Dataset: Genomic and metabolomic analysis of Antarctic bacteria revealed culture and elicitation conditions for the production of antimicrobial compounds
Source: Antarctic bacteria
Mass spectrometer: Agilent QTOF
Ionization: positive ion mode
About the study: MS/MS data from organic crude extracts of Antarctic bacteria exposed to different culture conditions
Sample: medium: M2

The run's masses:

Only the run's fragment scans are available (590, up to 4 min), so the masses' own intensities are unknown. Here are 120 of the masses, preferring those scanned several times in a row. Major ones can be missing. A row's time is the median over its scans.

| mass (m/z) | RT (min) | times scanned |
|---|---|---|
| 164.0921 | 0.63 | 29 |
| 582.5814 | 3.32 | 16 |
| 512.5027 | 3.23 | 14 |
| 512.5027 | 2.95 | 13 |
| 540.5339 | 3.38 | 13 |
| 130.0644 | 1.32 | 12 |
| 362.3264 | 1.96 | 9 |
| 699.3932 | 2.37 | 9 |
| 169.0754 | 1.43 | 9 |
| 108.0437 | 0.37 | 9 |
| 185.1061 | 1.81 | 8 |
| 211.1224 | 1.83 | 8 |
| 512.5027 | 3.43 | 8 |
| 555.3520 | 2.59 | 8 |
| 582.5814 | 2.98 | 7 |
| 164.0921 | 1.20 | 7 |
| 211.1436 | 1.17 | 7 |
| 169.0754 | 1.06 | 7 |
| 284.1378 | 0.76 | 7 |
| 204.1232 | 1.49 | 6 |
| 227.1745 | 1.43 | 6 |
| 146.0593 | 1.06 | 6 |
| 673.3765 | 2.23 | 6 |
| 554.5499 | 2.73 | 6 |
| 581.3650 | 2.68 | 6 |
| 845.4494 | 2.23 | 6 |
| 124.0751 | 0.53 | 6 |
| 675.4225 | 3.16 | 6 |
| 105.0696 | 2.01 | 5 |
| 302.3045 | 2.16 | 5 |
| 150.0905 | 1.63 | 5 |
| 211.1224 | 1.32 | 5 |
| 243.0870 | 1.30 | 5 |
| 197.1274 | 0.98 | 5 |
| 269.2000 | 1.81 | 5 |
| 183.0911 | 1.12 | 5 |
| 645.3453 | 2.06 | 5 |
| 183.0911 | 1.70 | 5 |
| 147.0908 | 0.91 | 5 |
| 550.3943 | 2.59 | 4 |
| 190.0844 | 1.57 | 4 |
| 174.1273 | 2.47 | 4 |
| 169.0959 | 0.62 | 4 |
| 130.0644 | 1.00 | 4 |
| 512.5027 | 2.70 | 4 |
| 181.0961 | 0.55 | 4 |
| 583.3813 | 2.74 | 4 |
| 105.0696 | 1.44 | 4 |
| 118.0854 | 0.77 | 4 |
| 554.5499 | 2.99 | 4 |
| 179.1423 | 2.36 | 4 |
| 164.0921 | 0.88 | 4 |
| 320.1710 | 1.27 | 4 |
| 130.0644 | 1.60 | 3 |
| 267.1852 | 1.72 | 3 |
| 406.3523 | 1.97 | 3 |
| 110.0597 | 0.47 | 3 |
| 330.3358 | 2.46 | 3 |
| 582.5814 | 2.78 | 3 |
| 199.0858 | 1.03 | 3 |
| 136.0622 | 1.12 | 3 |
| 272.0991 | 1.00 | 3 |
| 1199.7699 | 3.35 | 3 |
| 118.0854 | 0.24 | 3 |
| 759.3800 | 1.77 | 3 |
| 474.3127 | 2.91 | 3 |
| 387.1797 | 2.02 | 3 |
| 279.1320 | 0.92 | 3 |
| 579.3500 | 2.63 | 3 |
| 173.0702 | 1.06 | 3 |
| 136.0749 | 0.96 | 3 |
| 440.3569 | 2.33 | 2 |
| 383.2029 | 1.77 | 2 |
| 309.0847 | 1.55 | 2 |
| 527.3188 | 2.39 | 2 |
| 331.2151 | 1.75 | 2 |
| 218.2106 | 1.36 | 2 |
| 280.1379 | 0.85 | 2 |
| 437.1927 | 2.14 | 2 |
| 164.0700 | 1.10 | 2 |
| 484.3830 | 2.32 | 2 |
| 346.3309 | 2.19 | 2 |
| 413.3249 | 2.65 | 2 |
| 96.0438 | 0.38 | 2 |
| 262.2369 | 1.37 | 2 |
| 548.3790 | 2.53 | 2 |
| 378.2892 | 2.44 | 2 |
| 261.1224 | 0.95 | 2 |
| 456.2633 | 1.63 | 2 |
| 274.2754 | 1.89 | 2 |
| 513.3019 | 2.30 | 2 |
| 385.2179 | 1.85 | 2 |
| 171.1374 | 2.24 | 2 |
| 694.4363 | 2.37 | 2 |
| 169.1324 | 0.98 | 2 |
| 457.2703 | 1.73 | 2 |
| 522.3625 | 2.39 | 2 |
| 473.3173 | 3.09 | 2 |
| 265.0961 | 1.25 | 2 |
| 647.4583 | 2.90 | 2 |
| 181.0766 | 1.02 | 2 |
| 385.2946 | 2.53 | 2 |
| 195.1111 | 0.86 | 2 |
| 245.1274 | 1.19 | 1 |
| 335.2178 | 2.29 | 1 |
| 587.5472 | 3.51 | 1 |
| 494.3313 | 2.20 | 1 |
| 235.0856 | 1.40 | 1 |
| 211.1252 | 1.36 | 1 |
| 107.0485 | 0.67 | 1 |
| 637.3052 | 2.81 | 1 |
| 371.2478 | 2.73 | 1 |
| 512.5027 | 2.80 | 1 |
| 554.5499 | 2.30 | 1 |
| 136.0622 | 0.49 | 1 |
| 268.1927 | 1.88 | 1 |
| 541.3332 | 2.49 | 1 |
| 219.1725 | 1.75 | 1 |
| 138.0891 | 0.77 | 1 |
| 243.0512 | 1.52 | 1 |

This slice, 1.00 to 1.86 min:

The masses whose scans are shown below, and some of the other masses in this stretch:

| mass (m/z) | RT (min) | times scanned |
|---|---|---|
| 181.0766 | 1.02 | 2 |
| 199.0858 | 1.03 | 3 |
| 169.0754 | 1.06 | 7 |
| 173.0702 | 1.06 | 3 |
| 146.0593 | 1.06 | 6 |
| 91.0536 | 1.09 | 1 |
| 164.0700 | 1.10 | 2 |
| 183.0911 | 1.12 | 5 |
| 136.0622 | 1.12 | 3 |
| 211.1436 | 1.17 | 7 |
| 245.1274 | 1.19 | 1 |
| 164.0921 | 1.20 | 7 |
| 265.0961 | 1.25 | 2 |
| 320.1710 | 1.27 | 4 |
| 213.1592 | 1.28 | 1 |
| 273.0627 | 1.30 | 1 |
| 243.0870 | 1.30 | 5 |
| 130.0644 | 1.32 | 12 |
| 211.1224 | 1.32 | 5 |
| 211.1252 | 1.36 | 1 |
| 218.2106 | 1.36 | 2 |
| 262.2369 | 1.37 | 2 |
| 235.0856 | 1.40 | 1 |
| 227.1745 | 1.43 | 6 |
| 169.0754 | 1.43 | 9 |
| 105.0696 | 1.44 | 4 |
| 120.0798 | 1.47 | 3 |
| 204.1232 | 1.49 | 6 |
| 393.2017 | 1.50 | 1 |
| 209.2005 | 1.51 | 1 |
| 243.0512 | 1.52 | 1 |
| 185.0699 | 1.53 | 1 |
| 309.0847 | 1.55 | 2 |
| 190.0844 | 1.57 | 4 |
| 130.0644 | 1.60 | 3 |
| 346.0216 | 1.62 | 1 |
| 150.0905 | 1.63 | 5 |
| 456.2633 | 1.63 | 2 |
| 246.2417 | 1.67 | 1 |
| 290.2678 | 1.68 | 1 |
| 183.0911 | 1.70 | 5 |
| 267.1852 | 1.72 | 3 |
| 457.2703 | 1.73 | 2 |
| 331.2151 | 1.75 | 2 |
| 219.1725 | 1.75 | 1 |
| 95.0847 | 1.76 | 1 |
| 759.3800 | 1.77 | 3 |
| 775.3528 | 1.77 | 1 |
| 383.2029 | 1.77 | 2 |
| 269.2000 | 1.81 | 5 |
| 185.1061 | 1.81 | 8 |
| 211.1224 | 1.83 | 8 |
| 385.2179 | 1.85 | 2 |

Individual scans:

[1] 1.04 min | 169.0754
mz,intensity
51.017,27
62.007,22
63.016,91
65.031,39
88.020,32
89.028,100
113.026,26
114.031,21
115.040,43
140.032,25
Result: Ion formula C11H9N2+; adduct and structure open. A better scan would help confirm this. Some main peaks are unassigned, so the spectrum may be mixed.

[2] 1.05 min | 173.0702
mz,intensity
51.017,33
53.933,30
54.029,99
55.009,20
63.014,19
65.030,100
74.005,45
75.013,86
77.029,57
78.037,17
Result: Ion formula C10H9N2O+; adduct and structure open. A better scan would help confirm this. Some main peaks are unassigned, so the spectrum may be mixed.

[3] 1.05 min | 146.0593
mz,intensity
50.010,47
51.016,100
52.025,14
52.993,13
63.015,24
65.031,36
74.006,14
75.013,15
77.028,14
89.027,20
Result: Ion formula C9H8NO+; adduct and structure open. Some main peaks are unassigned, so the spectrum may be mixed.

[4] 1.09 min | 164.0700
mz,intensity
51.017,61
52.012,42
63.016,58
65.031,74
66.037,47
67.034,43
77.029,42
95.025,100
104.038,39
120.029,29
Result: Tentative composition C9H10NO2+. A better scan would help confirm this. Some main peaks are unassigned, so the spectrum may be mixed.

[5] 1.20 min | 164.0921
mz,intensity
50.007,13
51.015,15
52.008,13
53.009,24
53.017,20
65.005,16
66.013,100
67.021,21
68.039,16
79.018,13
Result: Ion formula C7H10N5+; adduct and structure open. A better scan would help confirm this. Some main peaks are unassigned, so the spectrum may be mixed.

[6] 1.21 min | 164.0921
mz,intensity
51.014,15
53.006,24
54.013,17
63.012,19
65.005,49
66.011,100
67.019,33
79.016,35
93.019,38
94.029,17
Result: Ion formula C7H10N5+; adduct and structure open. A better scan would help confirm this. Some main peaks are unassigned, so the spectrum may be mixed.

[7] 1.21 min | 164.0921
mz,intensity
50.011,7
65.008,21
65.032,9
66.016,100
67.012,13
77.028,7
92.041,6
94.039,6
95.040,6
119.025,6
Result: Ion formula C7H10N5+; adduct and structure open. A better scan would help confirm this. Some main peaks are unassigned, so the spectrum may be mixed.

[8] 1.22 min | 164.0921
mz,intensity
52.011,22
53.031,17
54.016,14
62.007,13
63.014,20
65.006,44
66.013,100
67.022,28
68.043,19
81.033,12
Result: Ion formula C7H10N5+; adduct and structure open. A better scan would help confirm this. Some main peaks are unassigned, so the spectrum may be mixed.

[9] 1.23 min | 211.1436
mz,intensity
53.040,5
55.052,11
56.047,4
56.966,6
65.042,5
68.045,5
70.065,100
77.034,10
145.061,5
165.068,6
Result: Ion C11H19N2O2+, likely [M+H]+ of C11H18N2O2; structure open. A better scan would help confirm this. Confidence 0.75.
Chance of each structure for C11H18N2O2 [M+H]+:
  0.11 Cyclo(proline-leucine), CC(C)CC1NC(=O)C2CCCN2C1=O
  0.89 not listed
Assigned peaks:
  70.065 C4H8N+

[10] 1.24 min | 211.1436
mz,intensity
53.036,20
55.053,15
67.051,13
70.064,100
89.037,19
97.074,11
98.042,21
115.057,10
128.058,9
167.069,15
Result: Ion C11H19N2O2+, likely [M+H]+ of C11H18N2O2; structure open. Confidence 0.85.
Assigned peaks:
  70.064 C4H8N+
  55.053 C4H7+

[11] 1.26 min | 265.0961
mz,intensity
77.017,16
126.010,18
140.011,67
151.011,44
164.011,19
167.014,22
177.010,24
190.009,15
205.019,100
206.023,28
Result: Tentative composition C16H13N2O2+. A better scan would help confirm this. Some main peaks are unassigned, so the spectrum may be mixed.

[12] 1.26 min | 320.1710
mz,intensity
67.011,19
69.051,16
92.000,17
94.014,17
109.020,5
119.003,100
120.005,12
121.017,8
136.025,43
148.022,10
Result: Tentative composition C15H22N5O3+. A better scan would help confirm this. Some main peaks are unassigned, so the spectrum may be mixed.

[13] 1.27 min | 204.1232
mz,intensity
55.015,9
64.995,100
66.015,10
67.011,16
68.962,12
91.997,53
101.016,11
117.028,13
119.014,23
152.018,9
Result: Tentative composition C10H14N5+. A better scan would help confirm this. Some main peaks are unassigned, so the spectrum may be mixed.

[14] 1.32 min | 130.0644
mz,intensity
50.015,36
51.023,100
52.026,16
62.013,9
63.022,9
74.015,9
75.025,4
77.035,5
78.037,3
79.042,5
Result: Quinoline, C9H7N, [M+H]+, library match (level 2). SMILES c1ccc2ncccc2c1.
Assigned peaks:
  63.022 C5H3+ loss of C4H5N
  51.023 C4H3+ loss of C5H5N

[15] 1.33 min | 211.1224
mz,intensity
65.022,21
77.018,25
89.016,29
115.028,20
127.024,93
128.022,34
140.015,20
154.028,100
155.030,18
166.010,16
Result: Ion formula C14H15N2+; adduct and structure open. A better scan would help confirm this. Some main peaks are unassigned, so the spectrum may be mixed.

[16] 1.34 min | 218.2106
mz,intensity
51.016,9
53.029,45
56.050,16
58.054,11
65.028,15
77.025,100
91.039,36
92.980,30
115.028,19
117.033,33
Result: Tentative composition C12H28NO2+. A better scan would help confirm this. Some main peaks are unassigned, so the spectrum may be mixed.

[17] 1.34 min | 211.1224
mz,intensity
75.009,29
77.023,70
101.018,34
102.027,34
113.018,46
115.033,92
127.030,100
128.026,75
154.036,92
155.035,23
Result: Ion formula C14H15N2+; adduct and structure open. A better scan would help confirm this. Some main peaks are unassigned, so the spectrum may be mixed.

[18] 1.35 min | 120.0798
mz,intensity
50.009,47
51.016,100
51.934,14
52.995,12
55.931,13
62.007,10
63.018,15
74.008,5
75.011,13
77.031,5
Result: Tentative composition C8H10N+. Some main peaks are unassigned, so the spectrum may be mixed.

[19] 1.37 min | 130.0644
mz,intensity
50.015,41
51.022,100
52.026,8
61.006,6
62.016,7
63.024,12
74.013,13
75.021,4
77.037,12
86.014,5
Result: Level 2: Quinoline | C9H7N | [M+H]+ | c1ccc2ncccc2c1 Stereochemistry is not determined. Belongs to Quinolines and derivatives.
Assigned peaks:
  77.037 C6H5+ phenyl
  63.024 C5H3+ loss of C4H5N
  51.022 C4H3+ loss of C5H5N

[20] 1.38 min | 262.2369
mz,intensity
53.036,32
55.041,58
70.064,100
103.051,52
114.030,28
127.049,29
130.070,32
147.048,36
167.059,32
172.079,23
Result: Tentative composition C14H32NO3+. A better scan would help confirm this. Some main peaks are unassigned, so the spectrum may be mixed.

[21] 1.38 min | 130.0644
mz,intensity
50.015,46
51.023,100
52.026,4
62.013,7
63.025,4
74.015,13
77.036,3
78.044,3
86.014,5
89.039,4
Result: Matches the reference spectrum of Quinoline. Formula C9H7N, ion [M+H]+, structure c1ccc2ncccc2c1.
Assigned peaks:
  51.023 C4H3+ loss of C5H5N

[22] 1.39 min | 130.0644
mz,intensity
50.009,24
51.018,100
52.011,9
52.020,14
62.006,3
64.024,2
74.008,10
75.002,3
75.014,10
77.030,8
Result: Tentative composition C9H8N+. Some main peaks are unassigned, so the spectrum may be mixed.

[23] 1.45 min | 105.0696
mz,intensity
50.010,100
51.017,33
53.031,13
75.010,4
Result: Ion formula C8H9+; adduct and structure open. A better scan would help confirm this. Some main peaks are unassigned, so the spectrum may be mixed.

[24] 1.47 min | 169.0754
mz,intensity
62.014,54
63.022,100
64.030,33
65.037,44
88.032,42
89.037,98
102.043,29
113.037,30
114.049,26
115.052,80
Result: Tentatively Norharman, c1ccc2c(c1)[nH]c1cnccc12 (C11H8N2, [M+H]+). Confidence 0.52.
Chance of each structure for C11H8N2 [M+H]+:
  0.52 Norharman, c1ccc2c(c1)[nH]c1cnccc12
  0.04 C1=Cc2c[nH]c3cccc(c23)C=N1
  0.44 not listed
Assigned peaks:
  115.052 C9H7+ loss of C2H2N2
  113.037 C9H5+ loss of C2H4N2
  89.037 C7H5+ loss of C4H4N2
  65.037 C5H5+
  63.022 C5H3+

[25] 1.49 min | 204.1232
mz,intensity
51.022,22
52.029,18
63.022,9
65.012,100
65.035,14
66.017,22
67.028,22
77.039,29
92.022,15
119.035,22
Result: Ion C10H14N5+, likely [M+H]+ of C10H13N5; structure open. Confidence 0.87.
Assigned peaks:
  119.035 C5H3N4+ loss of C5H11N
  77.039 C6H5+
  67.028 C3H3N2+
  65.012 C3HN2+
  63.022 C5H3+
  51.022 C4H3+

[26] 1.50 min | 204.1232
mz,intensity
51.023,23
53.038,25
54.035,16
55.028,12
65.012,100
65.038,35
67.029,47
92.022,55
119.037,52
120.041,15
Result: Ion C10H14N5+, likely [M+H]+ of C10H13N5; structure open. Confidence 0.89.
Assigned peaks:
  67.029 C3H3N2+
  65.038 C5H5+
  65.012 C3HN2+
  55.028 C2H3N2+
  54.035 C3H4N+
  53.038 C4H5+
  51.023 C4H3+

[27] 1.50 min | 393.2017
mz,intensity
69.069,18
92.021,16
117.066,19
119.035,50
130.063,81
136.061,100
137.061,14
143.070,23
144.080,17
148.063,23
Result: By mass alone: 144.080 C10H10N+, 69.069 C5H9+. No formula scored well. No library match.

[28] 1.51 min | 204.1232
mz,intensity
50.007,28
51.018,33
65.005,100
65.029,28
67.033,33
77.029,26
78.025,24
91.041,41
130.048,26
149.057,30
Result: Tentative composition C10H14N5+. A better scan would help confirm this. Some main peaks are unassigned, so the spectrum may be mixed.

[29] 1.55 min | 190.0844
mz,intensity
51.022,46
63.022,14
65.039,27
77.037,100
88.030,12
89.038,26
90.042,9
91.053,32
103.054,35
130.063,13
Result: Tentative composition C11H12NO2+. Confidence 0.69.
Assigned peaks:
  130.063 C9H8N+ loss of C2H4O2
  103.054 C8H7+ loss of C3H5NO2
  91.053 C7H7+ loss of C4H5NO2
  89.038 C7H5+
  77.037 C6H5+
  65.039 C5H5+
  63.022 C5H3+
  51.022 C4H3+

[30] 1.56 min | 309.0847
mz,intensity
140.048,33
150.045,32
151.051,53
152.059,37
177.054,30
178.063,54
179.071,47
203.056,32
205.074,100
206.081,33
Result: Ion C17H13N2O4+, likely [M+H]+ of C17H12N2O4; structure open. Confidence 0.93.
Chance of each structure for C17H12N2O4 [M+H]+:
  0.36 Flazin, O=C(O)c1cc2c([nH]c3ccccc32)c(-c2ccc(CO)o2)n1
  0.04 O=C(O)C(=Cc1c[nH]c2ncccc12)c1ccc2c(c1)OCO2
  0.60 not listed
Assigned peaks:
  205.074 C14H9N2+
  178.063 C13H8N+
  177.054 C10H9O3+
  151.051 C7H7N2O2+
  140.048 C10H6N+

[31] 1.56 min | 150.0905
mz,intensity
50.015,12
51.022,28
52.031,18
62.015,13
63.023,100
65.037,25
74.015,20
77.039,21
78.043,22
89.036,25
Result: Tentative composition C9H12NO+. Confidence 0.89.
Assigned peaks:
  77.039 C6H5+ loss of C3H7NO
  63.023 C5H3+ loss of C4H9NO
  51.022 C4H3+ loss of C5H9NO

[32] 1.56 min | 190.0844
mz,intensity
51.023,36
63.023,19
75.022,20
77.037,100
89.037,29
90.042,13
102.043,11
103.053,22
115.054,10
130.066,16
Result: Tentative composition C11H12NO2+. Confidence 0.69.
Assigned peaks:
  130.066 C9H8N+ loss of C2H4O2
  115.054 C9H7+ loss of C2H5NO2
  103.053 C8H7+ loss of C3H5NO2
  77.037 C6H5+
  63.023 C5H3+
  51.023 C4H3+

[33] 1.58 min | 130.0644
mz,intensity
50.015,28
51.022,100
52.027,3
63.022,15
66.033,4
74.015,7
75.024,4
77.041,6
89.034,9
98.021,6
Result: [M+H]+, C9H7N, c1ccc2ncccc2c1, Quinoline [level 2] Stereochemistry is not determined. Compound class: Quinolines and derivatives.
Assigned peaks:
  63.022 C5H3+ loss of C4H5N
  51.022 C4H3+ loss of C5H5N

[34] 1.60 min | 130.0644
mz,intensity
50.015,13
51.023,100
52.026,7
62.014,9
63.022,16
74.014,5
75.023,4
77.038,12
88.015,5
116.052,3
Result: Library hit: Quinoline; C9H7N; [M+H]+; c1ccc2ncccc2c1.
Assigned peaks:
  77.038 C6H5+ phenyl
  63.022 C5H3+ loss of C4H5N
  51.023 C4H3+ loss of C5H5N

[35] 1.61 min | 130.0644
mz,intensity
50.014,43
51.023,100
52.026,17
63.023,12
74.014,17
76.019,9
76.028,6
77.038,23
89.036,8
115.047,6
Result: [M+H]+ of Quinoline (C9H7N); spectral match. c1ccc2ncccc2c1 Stereochemistry is not determined.
Assigned peaks:
  77.038 C6H5+ phenyl
  63.023 C5H3+ loss of C4H5N
  51.023 C4H3+ loss of C5H5N

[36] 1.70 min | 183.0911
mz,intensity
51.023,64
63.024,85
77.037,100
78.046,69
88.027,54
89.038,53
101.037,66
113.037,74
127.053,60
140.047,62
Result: Ion formula C12H11N2+; adduct and structure open. Confidence 1.00.
Assigned peaks:
  127.053 C10H7+ loss of C2H4N2
  113.037 C9H5+ loss of C3H6N2
  101.037 C8H5+ loss of C4H6N2
  89.038 C7H5+ loss of C5H6N2
  77.037 C6H5+
  63.024 C5H3+
  51.023 C4H3+

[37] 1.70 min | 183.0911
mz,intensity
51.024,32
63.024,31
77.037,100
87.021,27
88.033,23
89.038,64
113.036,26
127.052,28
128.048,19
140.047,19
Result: Ion C12H11N2+, likely [M+H]+ of C12H10N2; structure open. Confidence 0.96.
Chance of each structure for C12H10N2 [M+H]+:
  0.07 5,10-dihydrophenazine, c1ccc2c(c1)Nc1ccccc1N2
  0.05 9H-carbazol-3-amine, Nc1ccc2[nH]c3ccccc3c2c1
  0.88 not listed
Assigned peaks:
  128.048 C9H6N+ loss of C3H5N
  89.038 C7H5+ loss of C5H6N2
  77.037 C6H5+
  63.024 C5H3+
  51.024 C4H3+

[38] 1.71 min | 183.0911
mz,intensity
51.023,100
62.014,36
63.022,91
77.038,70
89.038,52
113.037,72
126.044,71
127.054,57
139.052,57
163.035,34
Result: Ion formula C12H11N2+; adduct and structure open. Confidence 1.00.
Assigned peaks:
  139.052 C11H7+ loss of CH4N2
  127.054 C10H7+ loss of C2H4N2
  113.037 C9H5+ loss of C3H6N2
  89.038 C7H5+ loss of C5H6N2
  77.038 C6H5+
  63.022 C5H3+
  51.023 C4H3+

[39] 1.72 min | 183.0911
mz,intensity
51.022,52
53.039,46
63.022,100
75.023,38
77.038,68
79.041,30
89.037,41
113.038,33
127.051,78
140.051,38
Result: Ion C12H11N2+, likely [M+H]+ of C12H10N2; structure open. Confidence 0.95.
Chance of each structure for C12H10N2 [M+H]+:
  0.07 5,10-dihydrophenazine, c1ccc2c(c1)Nc1ccccc1N2
  0.05 9H-carbazol-3-amine, Nc1ccc2[nH]c3ccccc3c2c1
  0.88 not listed
Assigned peaks:
  113.038 C9H5+ loss of C3H6N2
  89.037 C7H5+ loss of C5H6N2
  77.038 C6H5+
  63.022 C5H3+
  53.039 C4H5+
  51.022 C4H3+

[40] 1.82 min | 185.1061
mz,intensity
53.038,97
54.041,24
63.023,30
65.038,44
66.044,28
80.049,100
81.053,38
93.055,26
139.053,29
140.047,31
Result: Ion C12H13N2+, likely [M+H]+ of C12H12N2; structure open. Confidence 0.97.
Assigned peaks:
  139.053 C11H7+ loss of CH6N2
  80.049 C5H6N+
  65.038 C5H5+
  63.023 C5H3+
  53.038 C4H5+

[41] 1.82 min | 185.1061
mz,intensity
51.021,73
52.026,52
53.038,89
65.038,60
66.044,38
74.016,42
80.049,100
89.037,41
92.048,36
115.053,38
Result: Ion C12H13N2+, likely [M+H]+ of C12H12N2; structure open. Confidence 0.96.
Assigned peaks:
  115.053 C9H7+ loss of C3H6N2
  92.048 C6H6N+ loss of C6H7N
  89.037 C7H5+ loss of C5H8N2
  80.049 C5H6N+
  65.038 C5H5+
  53.038 C4H5+
  51.021 C4H3+

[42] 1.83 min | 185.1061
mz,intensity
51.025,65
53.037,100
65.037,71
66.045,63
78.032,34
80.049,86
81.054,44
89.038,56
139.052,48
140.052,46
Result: Ion C12H13N2+, likely [M+H]+ of C12H12N2; structure open. Confidence 0.99.
Assigned peaks:
  89.038 C7H5+ loss of C5H8N2
  80.049 C5H6N+
  78.032 C5H4N+
  65.037 C5H5+
  53.037 C4H5+

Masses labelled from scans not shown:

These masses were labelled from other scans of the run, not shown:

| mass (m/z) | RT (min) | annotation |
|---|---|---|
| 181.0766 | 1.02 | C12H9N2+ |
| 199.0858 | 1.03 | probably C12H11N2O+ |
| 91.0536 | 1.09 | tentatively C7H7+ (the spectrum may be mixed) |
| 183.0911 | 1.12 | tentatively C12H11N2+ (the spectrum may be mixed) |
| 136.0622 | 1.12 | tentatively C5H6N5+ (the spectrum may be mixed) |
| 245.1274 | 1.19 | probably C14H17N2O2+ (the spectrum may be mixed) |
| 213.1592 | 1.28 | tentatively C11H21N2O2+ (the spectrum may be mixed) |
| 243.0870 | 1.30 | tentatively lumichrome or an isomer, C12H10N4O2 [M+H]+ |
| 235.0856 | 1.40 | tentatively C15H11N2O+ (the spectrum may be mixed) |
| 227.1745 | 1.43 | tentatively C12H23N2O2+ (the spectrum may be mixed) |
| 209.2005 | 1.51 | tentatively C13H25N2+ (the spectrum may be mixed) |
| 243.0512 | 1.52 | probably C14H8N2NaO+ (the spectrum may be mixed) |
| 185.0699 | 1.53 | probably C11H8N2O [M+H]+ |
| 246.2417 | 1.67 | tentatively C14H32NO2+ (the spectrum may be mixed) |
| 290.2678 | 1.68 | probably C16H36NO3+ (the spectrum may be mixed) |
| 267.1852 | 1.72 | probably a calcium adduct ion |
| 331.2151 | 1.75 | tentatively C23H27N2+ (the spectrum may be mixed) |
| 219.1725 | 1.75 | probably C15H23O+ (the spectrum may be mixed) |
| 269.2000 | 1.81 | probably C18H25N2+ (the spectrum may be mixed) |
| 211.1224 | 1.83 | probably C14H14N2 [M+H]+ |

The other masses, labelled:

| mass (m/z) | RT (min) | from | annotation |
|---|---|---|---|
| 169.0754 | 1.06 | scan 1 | probably C11H9N2+ (the spectrum may be mixed) |
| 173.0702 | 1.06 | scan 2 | probably C10H9N2O+ (the spectrum may be mixed) |
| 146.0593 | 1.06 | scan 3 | probably C9H8NO+ (the spectrum may be mixed) |
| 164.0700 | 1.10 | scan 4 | tentatively C9H10NO2+ (the spectrum may be mixed) |
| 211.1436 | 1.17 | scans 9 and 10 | probably C11H18N2O2 [M+H]+ |
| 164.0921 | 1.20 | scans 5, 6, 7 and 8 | probably C7H10N5+ (the spectrum may be mixed) |
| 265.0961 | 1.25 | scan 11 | tentatively C16H13N2O2+ (the spectrum may be mixed) |
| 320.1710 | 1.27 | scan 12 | tentatively C15H22N5O3+ (the spectrum may be mixed) |
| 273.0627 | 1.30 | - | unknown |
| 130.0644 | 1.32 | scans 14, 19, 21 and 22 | putatively Quinoline, C9H7N [M+H]+ |
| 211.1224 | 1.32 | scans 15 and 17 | probably C14H15N2+ (the spectrum may be mixed) |
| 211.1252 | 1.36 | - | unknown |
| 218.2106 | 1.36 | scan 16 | tentatively C12H28NO2+ (the spectrum may be mixed) |
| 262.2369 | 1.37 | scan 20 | tentatively C14H32NO3+ (the spectrum may be mixed) |
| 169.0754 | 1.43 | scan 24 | tentatively Norharman, C11H8N2 [M+H]+ |
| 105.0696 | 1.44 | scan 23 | probably C8H9+ (the spectrum may be mixed) |
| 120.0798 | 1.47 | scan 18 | tentatively C8H10N+ (the spectrum may be mixed) |
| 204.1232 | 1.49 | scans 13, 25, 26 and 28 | probably C10H13N5 [M+H]+ |
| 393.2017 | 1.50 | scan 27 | unknown |
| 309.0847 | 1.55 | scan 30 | probably C17H12N2O4 [M+H]+ |
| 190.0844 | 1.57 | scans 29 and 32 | tentatively C11H12NO2+ |
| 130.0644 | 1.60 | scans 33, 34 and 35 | putatively Quinoline, C9H7N [M+H]+ |
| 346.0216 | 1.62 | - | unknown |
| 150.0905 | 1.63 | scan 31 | tentatively C9H12NO+ |
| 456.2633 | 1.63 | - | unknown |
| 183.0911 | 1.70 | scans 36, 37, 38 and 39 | probably C12H10N2 [M+H]+ |
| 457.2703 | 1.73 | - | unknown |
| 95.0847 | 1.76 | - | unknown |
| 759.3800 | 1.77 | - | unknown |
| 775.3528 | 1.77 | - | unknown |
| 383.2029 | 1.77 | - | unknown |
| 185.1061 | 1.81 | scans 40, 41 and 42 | probably C12H12N2 [M+H]+ |
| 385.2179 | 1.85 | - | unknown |